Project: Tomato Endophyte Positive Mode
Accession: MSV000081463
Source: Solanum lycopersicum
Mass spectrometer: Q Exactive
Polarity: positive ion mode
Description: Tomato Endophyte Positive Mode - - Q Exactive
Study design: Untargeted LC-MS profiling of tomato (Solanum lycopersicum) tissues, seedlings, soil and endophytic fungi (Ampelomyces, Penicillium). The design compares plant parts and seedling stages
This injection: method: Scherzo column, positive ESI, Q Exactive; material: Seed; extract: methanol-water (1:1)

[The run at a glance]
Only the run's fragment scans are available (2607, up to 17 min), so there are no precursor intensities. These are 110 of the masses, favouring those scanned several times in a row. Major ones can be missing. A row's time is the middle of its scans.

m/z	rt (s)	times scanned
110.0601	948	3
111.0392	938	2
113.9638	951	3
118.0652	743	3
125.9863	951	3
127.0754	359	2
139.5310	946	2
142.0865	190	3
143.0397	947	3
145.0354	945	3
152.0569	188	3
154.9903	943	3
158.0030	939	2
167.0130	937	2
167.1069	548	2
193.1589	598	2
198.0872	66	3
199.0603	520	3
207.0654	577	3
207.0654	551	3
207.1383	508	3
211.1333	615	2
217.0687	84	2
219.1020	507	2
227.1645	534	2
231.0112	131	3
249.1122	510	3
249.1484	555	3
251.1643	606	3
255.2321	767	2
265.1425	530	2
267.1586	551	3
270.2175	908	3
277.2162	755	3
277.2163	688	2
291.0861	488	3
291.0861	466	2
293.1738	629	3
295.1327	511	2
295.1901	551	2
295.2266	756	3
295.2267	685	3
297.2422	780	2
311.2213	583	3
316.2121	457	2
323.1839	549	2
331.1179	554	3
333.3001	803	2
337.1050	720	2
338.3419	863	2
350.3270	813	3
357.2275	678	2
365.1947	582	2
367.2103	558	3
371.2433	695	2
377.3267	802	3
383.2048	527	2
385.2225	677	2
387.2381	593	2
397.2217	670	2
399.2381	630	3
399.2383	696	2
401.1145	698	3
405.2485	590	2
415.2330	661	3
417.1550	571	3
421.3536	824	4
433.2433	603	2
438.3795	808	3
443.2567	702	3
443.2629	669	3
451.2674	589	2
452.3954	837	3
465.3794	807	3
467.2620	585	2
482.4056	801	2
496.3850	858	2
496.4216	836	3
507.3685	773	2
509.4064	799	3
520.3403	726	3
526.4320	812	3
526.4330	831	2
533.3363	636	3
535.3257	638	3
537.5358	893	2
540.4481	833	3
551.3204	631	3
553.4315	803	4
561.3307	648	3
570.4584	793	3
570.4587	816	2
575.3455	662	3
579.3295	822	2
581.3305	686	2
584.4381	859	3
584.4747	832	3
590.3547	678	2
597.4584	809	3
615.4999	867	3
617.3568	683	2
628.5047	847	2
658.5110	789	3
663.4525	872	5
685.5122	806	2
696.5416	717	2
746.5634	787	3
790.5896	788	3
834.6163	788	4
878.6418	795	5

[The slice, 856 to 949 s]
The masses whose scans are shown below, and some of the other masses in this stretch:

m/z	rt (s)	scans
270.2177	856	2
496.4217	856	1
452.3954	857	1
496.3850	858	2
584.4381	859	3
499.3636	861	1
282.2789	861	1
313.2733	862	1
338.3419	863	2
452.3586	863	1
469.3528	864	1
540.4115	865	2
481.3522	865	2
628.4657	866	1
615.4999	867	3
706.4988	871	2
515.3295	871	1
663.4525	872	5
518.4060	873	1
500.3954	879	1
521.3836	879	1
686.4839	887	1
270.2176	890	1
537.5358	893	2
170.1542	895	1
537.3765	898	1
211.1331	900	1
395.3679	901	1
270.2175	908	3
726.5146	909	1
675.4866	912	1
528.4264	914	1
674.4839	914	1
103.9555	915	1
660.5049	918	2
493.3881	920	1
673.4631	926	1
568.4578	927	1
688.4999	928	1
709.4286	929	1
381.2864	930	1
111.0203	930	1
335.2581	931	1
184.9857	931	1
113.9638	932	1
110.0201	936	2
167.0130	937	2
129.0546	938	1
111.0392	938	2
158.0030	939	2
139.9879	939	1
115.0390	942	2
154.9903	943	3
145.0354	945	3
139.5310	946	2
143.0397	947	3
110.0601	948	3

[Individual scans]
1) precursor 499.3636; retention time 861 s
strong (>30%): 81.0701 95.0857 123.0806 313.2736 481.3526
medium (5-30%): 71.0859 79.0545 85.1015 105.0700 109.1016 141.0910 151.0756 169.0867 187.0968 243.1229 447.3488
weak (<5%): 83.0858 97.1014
Tentative composition C28H51O7+.
Annotated peaks:
  481.3526 C28H49O6+ (loss of H2O)
  313.2736 C19H37O3+
  243.1229 C12H19O5+
  187.0968 C9H15O4+
  169.0867 C9H13O3+
  151.0756 C9H11O2+
  141.0910 C8H13O2+
  123.0806 C8H11O+
  109.1016 C8H13+
  105.0700 C8H9+
  97.1014 C7H13+
  95.0857 C7H11+
  85.1015 C6H13+
  83.0858 C6H11+
  81.0701 C6H9+
  79.0545 C6H7+
  71.0859 C5H11+

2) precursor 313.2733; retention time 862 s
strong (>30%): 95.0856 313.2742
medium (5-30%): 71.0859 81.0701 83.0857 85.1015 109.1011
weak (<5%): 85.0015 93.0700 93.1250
Likely the lipid MG 16:0 (C19H38O4, [M+H-H2O]+). (p = 0.76).
Annotated peaks:
  313.2742 C19H37O3+ (precursor)
  109.1011 C8H13+
  95.0856 C7H11+
  93.0700 C7H9+
  85.1015 C6H13+
  83.0857 C6H11+
  81.0701 C6H9+
  71.0859 C5H11+

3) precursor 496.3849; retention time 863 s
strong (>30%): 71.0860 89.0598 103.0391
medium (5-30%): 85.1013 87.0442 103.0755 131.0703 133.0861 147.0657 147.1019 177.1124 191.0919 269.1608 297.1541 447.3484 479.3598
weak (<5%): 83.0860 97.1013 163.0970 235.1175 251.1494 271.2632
Tentatively CCCCCCCCCCCCCOCCOCCOCCOCCOCCOCC(=O)O or a related isomer (C25H50O8, [M+NH4]+). (p = 0.58). Class: Carboxylic acids and derivatives.
Annotated peaks:
  479.3598 C25H51O8+ (loss of NH3)
  297.1541 C12H25O8+
  269.1608 C11H25O7+
  191.0919 C8H15O5+
  177.1124 C8H17O4+
  147.1019 C7H15O3+
  147.0657 C6H11O4+
  133.0861 C6H13O3+
  131.0703 C6H11O3+
  103.0755 C5H11O2+
  103.0391 C4H7O3+
  97.1013 C7H13+
  89.0598 C4H9O2+
  87.0442 C4H7O2+
  85.1013 C6H13+
  71.0860 C5H11+

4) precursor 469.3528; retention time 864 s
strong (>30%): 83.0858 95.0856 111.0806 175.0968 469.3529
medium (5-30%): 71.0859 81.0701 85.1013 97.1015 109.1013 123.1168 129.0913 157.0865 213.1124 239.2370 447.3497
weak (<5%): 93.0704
Tentative composition C27H49O6+. (p = 0.88).
Annotated peaks:
  469.3529 C27H49O6+ (precursor)
  239.2370 C16H31O+
  213.1124 C11H17O4+
  175.0968 C8H15O4+
  157.0865 C8H13O3+
  129.0913 C7H13O2+
  123.1168 C9H15+
  111.0806 C7H11O+
  109.1013 C8H13+
  97.1015 C7H13+
  95.0856 C7H11+
  93.0704 C7H9+
  85.1013 C6H13+
  83.0858 C6H11+
  81.0701 C6H9+
  71.0859 C5H11+

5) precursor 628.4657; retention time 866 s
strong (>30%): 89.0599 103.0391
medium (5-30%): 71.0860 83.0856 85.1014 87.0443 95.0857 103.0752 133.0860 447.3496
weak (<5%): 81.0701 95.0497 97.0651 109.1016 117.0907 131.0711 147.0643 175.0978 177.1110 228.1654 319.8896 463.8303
Tentatively CCCCCCCCCCCCCOCCOCCOCCOCCOCCOCCOCCOCCOCC(=O)O or a related isomer (C31H62O11, [M+NH4]+). (p = 0.54). Class: Carboxylic acids and derivatives.
Annotated peaks:
  133.0860 C6H13O3+
  131.0711 C6H11O3+
  117.0907 C6H13O2+
  103.0752 C5H11O2+
  103.0391 C4H7O3+
  97.0651 C6H9O+
  95.0857 C7H11+
  89.0599 C4H9O2+
  87.0443 C4H7O2+
  85.1014 C6H13+
  83.0856 C6H11+
  81.0701 C6H9+
  71.0860 C5H11+

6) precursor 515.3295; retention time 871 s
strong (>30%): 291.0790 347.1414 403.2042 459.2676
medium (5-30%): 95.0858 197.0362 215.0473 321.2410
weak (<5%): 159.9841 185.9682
C31H48O4P+; most likely C31H47O4P as [M+H]+. No structure assigned. (p = 0.83).
Annotated peaks:
  459.2676 C27H40O4P+ (loss of C4H8)
  403.2042 C23H32O4P+
  347.1414 C19H24O4P+
  291.0790 C15H16O4P+
  215.0473 C9H12O4P+
  197.0362 C9H10O3P+
  95.0858 C7H11+

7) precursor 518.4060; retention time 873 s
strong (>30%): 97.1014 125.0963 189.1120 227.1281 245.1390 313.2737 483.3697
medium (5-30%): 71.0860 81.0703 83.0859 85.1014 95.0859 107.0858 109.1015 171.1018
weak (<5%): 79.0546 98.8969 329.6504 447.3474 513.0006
Tentative composition C28H56NO7+.
Annotated peaks:
  483.3697 C28H51O6+ (loss of H2O + NH3)
  447.3474 C28H47O4+
  313.2737 C19H37O3+
  245.1390 C12H21O5+
  227.1281 C12H19O4+
  189.1120 C9H17O4+
  171.1018 C9H15O3+
  125.0963 C8H13O+
  109.1015 C8H13+
  107.0858 C8H11+
  97.1014 C7H13+
  95.0859 C7H11+
  85.1014 C6H13+
  83.0859 C6H11+
  81.0703 C6H9+
  79.0546 C6H7+
  71.0860 C5H11+

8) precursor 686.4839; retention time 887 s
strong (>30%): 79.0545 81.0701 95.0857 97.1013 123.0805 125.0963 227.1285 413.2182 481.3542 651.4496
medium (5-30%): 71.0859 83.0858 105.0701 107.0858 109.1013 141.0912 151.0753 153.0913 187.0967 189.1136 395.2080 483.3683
Tentative composition C37H68NO10+.
Annotated peaks:
  651.4496 C37H63O9+ (loss of H2O + NH3)
  483.3683 C28H51O6+
  481.3542 C28H49O6+
  413.2182 C21H33O8+
  227.1285 C12H19O4+
  187.0967 C9H15O4+
  153.0913 C9H13O2+
  151.0753 C9H11O2+
  141.0912 C8H13O2+
  125.0963 C8H13O+
  123.0805 C8H11O+
  109.1013 C8H13+
  107.0858 C8H11+
  105.0701 C8H9+
  97.1013 C7H13+
  95.0857 C7H11+
  83.0858 C6H11+
  81.0701 C6H9+
  79.0545 C6H7+
  71.0859 C5H11+

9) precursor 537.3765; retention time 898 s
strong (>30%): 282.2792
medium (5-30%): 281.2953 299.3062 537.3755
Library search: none. No formula scored well.

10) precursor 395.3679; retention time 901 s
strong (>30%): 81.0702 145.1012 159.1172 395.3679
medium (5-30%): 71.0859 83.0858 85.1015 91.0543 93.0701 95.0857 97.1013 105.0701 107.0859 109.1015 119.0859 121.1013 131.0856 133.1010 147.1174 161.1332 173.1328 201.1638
C29H47+; most likely C29H50O2 as [M+H-2H2O]+. No structure assigned. (p = 0.84). Class: Steroids and steroid derivatives.
Annotated peaks:
  395.3679 C29H47+ (precursor)
  201.1638 C15H21+
  173.1328 C13H17+
  161.1332 C12H17+
  159.1172 C12H15+
  147.1174 C11H15+
  145.1012 C11H13+
  133.1010 C10H13+
  131.0856 C10H11+
  121.1013 C9H13+
  119.0859 C9H11+
  109.1015 C8H13+
  107.0859 C8H11+
  105.0701 C8H9+
  97.1013 C7H13+
  95.0857 C7H11+
  93.0701 C7H9+
  91.0543 C7H7+
  85.1015 C6H13+
  83.0858 C6H11+
  81.0702 C6H9+
  71.0859 C5H11+

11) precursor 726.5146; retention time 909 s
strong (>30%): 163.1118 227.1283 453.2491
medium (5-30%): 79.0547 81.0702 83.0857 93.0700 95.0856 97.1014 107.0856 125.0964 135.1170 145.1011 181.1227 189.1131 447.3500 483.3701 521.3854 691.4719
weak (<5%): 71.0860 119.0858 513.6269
C40H72NO10+; most likely C40H68O10 as [M+NH4]+. No structure assigned. (p = 0.80).
Annotated peaks:
  521.3854 C31H53O6+
  483.3701 C28H51O6+
  453.2491 C24H37O8+
  227.1283 C12H19O4+
  189.1131 C9H17O4+
  181.1227 C11H17O2+
  163.1118 C11H15O+
  145.1011 C11H13+
  135.1170 C10H15+
  125.0964 C8H13O+
  119.0858 C9H11+
  107.0856 C8H11+
  97.1014 C7H13+
  95.0856 C7H11+
  93.0700 C7H9+
  83.0857 C6H11+
  81.0702 C6H9+
  79.0547 C6H7+
  71.0860 C5H11+

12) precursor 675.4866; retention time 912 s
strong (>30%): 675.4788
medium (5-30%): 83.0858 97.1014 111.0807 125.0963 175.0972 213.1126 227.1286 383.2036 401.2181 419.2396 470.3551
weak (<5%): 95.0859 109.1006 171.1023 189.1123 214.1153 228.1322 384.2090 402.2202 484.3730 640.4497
The ion is C36H68NO10+. (p = 0.94) Class: Glycerolipids. The selected precursor is its M+1 isotope peak.

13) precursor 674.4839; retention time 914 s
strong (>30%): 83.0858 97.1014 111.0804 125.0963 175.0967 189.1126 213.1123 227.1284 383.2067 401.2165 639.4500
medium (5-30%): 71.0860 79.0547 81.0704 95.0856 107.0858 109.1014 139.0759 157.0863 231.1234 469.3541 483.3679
Tentative composition C36H68NO10+.
Annotated peaks:
  639.4500 C36H63O9+ (loss of H2O + NH3)
  483.3679 C28H51O6+
  469.3541 C27H49O6+
  401.2165 C20H33O8+
  231.1234 C11H19O5+
  227.1284 C12H19O4+
  213.1123 C11H17O4+
  189.1126 C9H17O4+
  175.0967 C8H15O4+
  157.0863 C8H13O3+
  139.0759 C8H11O2+
  125.0963 C8H13O+
  111.0804 C7H11O+
  109.1014 C8H13+
  107.0858 C8H11+
  97.1014 C7H13+
  95.0856 C7H11+
  83.0858 C6H11+
  81.0704 C6H9+
  79.0547 C6H7+
  71.0860 C5H11+

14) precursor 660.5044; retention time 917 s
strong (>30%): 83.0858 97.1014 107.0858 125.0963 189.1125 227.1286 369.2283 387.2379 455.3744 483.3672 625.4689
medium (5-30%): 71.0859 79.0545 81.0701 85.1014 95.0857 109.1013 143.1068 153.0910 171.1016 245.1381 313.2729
Tentative composition C36H70NO9+.
Annotated peaks:
  625.4689 C36H65O8+ (loss of H2O + NH3)
  483.3672 C28H51O6+
  455.3744 C27H51O5+
  387.2379 C20H35O7+
  245.1381 C12H21O5+
  227.1286 C12H19O4+
  189.1125 C9H17O4+
  171.1016 C9H15O3+
  153.0910 C9H13O2+
  143.1068 C8H15O2+
  125.0963 C8H13O+
  109.1013 C8H13+
  107.0858 C8H11+
  97.1014 C7H13+
  95.0857 C7H11+
  85.1014 C6H13+
  83.0858 C6H11+
  81.0701 C6H9+
  79.0545 C6H7+
  71.0859 C5H11+

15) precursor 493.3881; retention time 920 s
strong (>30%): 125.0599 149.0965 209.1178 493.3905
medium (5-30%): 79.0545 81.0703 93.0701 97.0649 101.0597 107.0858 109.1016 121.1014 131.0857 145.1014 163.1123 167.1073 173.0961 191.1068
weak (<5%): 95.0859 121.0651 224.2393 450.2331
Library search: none. Tentative formulas, best first: C30H53O5+, score 0.74. If C30H53O5+: peaks explained: 209.1178 C12H17O3+, 191.1068 C12H15O2+, 173.0961 C12H13O+, 167.1073 C10H15O2+, 163.1123 C11H15O+, 149.0965 C10H13O+, 145.1014 C11H13+, 131.0857 C10H11+, 125.0599 C7H9O2+, 121.1014 C9H13+, 109.1016 C8H13+, 107.0858 C8H11+, 101.0597 C5H9O2+, 97.0649 C6H9O+, 95.0859 C7H11+, 93.0701 C7H9+, 81.0703 C6H9+, 79.0545 C6H7+.

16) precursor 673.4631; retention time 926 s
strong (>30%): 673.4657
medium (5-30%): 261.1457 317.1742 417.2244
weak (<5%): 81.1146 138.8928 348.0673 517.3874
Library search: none. Tentative formulas, best first: C35H65N2O10+, score 0.36.

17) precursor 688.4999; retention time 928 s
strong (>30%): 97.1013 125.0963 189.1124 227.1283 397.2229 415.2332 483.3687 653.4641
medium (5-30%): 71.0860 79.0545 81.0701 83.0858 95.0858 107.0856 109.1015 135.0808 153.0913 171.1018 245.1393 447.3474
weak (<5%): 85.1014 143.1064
Tentative composition C37H70NO10+.
Annotated peaks:
  653.4641 C37H65O9+ (loss of H2O + NH3)
  483.3687 C28H51O6+
  415.2332 C21H35O8+
  245.1393 C12H21O5+
  227.1283 C12H19O4+
  189.1124 C9H17O4+
  171.1018 C9H15O3+
  153.0913 C9H13O2+
  143.1064 C8H15O2+
  135.0808 C9H11O+
  125.0963 C8H13O+
  109.1015 C8H13+
  107.0856 C8H11+
  97.1013 C7H13+
  95.0858 C7H11+
  85.1014 C6H13+
  83.0858 C6H11+
  81.0701 C6H9+
  79.0545 C6H7+
  71.0860 C5H11+

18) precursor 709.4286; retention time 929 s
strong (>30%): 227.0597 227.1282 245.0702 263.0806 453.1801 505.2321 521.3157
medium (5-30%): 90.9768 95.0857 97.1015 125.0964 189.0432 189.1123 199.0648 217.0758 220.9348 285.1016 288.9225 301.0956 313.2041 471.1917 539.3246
The ion is C37H66KO10+. This ion alone may not settle the call. Much of the strong signal is not assigned to this ion.

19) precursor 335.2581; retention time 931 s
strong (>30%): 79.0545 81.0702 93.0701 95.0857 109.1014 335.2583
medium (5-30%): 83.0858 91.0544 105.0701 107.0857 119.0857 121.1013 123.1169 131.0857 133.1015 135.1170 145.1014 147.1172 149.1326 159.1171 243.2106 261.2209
A weak lead: MG 18:3, C21H36O4, [M+H-H2O]+. (p = 0.69).
Annotated peaks:
  335.2583 C21H35O3+ (precursor)
  261.2209 C18H29O+ (loss of C3H6O2)
  243.2106 C18H27+ (loss of C3H8O3)
  159.1171 C12H15+
  149.1326 C11H17+
  147.1172 C11H15+
  145.1014 C11H13+
  135.1170 C10H15+
  133.1015 C10H13+
  131.0857 C10H11+
  123.1169 C9H15+
  121.1013 C9H13+
  119.0857 C9H11+
  109.1014 C8H13+
  107.0857 C8H11+
  105.0701 C8H9+
  95.0857 C7H11+
  93.0701 C7H9+
  91.0544 C7H7+
  83.0858 C6H11+
  81.0702 C6H9+
  79.0545 C6H7+

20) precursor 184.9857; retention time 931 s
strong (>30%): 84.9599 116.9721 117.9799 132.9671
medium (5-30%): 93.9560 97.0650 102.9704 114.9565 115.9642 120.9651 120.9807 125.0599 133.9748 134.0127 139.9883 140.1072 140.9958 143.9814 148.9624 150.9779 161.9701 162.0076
Reads as inorganic or metal-containing ion. (p = 0.80)

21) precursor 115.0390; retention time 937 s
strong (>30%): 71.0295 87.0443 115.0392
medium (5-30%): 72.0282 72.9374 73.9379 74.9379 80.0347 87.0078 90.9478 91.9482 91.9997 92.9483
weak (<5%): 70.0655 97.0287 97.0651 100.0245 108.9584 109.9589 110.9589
C5H7O3+; most likely C5H6O3 as [M+H]+. No structure assigned.

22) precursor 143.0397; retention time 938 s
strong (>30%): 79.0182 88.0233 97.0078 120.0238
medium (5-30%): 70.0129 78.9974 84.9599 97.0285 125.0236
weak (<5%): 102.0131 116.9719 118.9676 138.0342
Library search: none. No formula scored well.

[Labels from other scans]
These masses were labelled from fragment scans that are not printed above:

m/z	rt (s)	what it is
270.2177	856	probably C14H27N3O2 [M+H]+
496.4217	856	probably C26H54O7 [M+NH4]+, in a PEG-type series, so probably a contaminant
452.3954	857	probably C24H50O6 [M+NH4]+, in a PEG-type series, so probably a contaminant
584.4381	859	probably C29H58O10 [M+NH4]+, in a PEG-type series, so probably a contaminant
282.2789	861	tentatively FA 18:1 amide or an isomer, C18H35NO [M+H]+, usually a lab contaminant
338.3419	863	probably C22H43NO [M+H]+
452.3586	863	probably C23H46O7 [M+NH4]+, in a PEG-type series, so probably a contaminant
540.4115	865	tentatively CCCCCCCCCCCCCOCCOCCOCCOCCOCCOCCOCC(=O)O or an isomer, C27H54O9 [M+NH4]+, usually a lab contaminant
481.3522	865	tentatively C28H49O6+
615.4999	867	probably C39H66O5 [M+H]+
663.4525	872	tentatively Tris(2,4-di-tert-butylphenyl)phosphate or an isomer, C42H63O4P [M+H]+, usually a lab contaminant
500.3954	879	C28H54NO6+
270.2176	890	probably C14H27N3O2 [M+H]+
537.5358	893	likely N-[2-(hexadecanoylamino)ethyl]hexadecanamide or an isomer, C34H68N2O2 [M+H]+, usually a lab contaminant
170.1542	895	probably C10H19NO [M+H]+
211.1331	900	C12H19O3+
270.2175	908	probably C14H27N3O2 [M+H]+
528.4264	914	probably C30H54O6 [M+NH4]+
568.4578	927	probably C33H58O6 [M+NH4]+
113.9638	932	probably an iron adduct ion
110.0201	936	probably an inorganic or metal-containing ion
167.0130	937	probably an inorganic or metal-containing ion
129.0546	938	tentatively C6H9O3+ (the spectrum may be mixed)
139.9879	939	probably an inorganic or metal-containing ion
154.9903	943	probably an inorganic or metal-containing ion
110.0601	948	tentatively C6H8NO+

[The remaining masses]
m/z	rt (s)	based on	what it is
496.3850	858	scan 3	tentatively CCCCCCCCCCCCCOCCOCCOCCOCCOCCOCC(=O)O or an isomer, C25H50O8 [M+NH4]+, usually a lab contaminant
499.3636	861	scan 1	tentatively C28H51O7+
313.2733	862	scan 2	likely MG 16:0, C19H38O4 [M+H-H2O]+
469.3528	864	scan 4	tentatively C27H49O6+
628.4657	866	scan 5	tentatively CCCCCCCCCCCCCOCCOCCOCCOCCOCCOCCOCCOCCOCC(=O)O or an isomer, C31H62O11 [M+NH4]+, usually a lab contaminant
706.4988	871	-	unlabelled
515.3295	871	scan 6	probably C31H47O4P [M+H]+
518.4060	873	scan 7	tentatively C28H56NO7+
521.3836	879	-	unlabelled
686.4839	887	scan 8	tentatively C37H68NO10+
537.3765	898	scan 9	unlabelled
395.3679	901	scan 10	probably C29H50O2 [M+H-2H2O]+
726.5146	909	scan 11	probably C40H68O10 [M+NH4]+
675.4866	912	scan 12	perhaps an isotope peak of C36H68NO10+
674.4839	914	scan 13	tentatively C36H68NO10+
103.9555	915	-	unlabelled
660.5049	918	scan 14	tentatively C36H70NO9+
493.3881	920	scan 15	unlabelled
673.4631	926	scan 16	unlabelled
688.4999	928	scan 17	tentatively C37H70NO10+
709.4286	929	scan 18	probably C37H66KO10+ (the spectrum may be mixed)
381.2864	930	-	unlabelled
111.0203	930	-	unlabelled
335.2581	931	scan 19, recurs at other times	tentatively MG 18:3, C21H36O4 [M+H-H2O]+ (perhaps background, or a peak's tail)
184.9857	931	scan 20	probably an inorganic or metal-containing ion
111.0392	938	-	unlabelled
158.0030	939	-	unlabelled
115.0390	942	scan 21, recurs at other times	probably C5H6O3 [M+H]+ (perhaps background, or a peak's tail)
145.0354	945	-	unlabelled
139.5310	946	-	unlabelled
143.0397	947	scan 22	unlabelled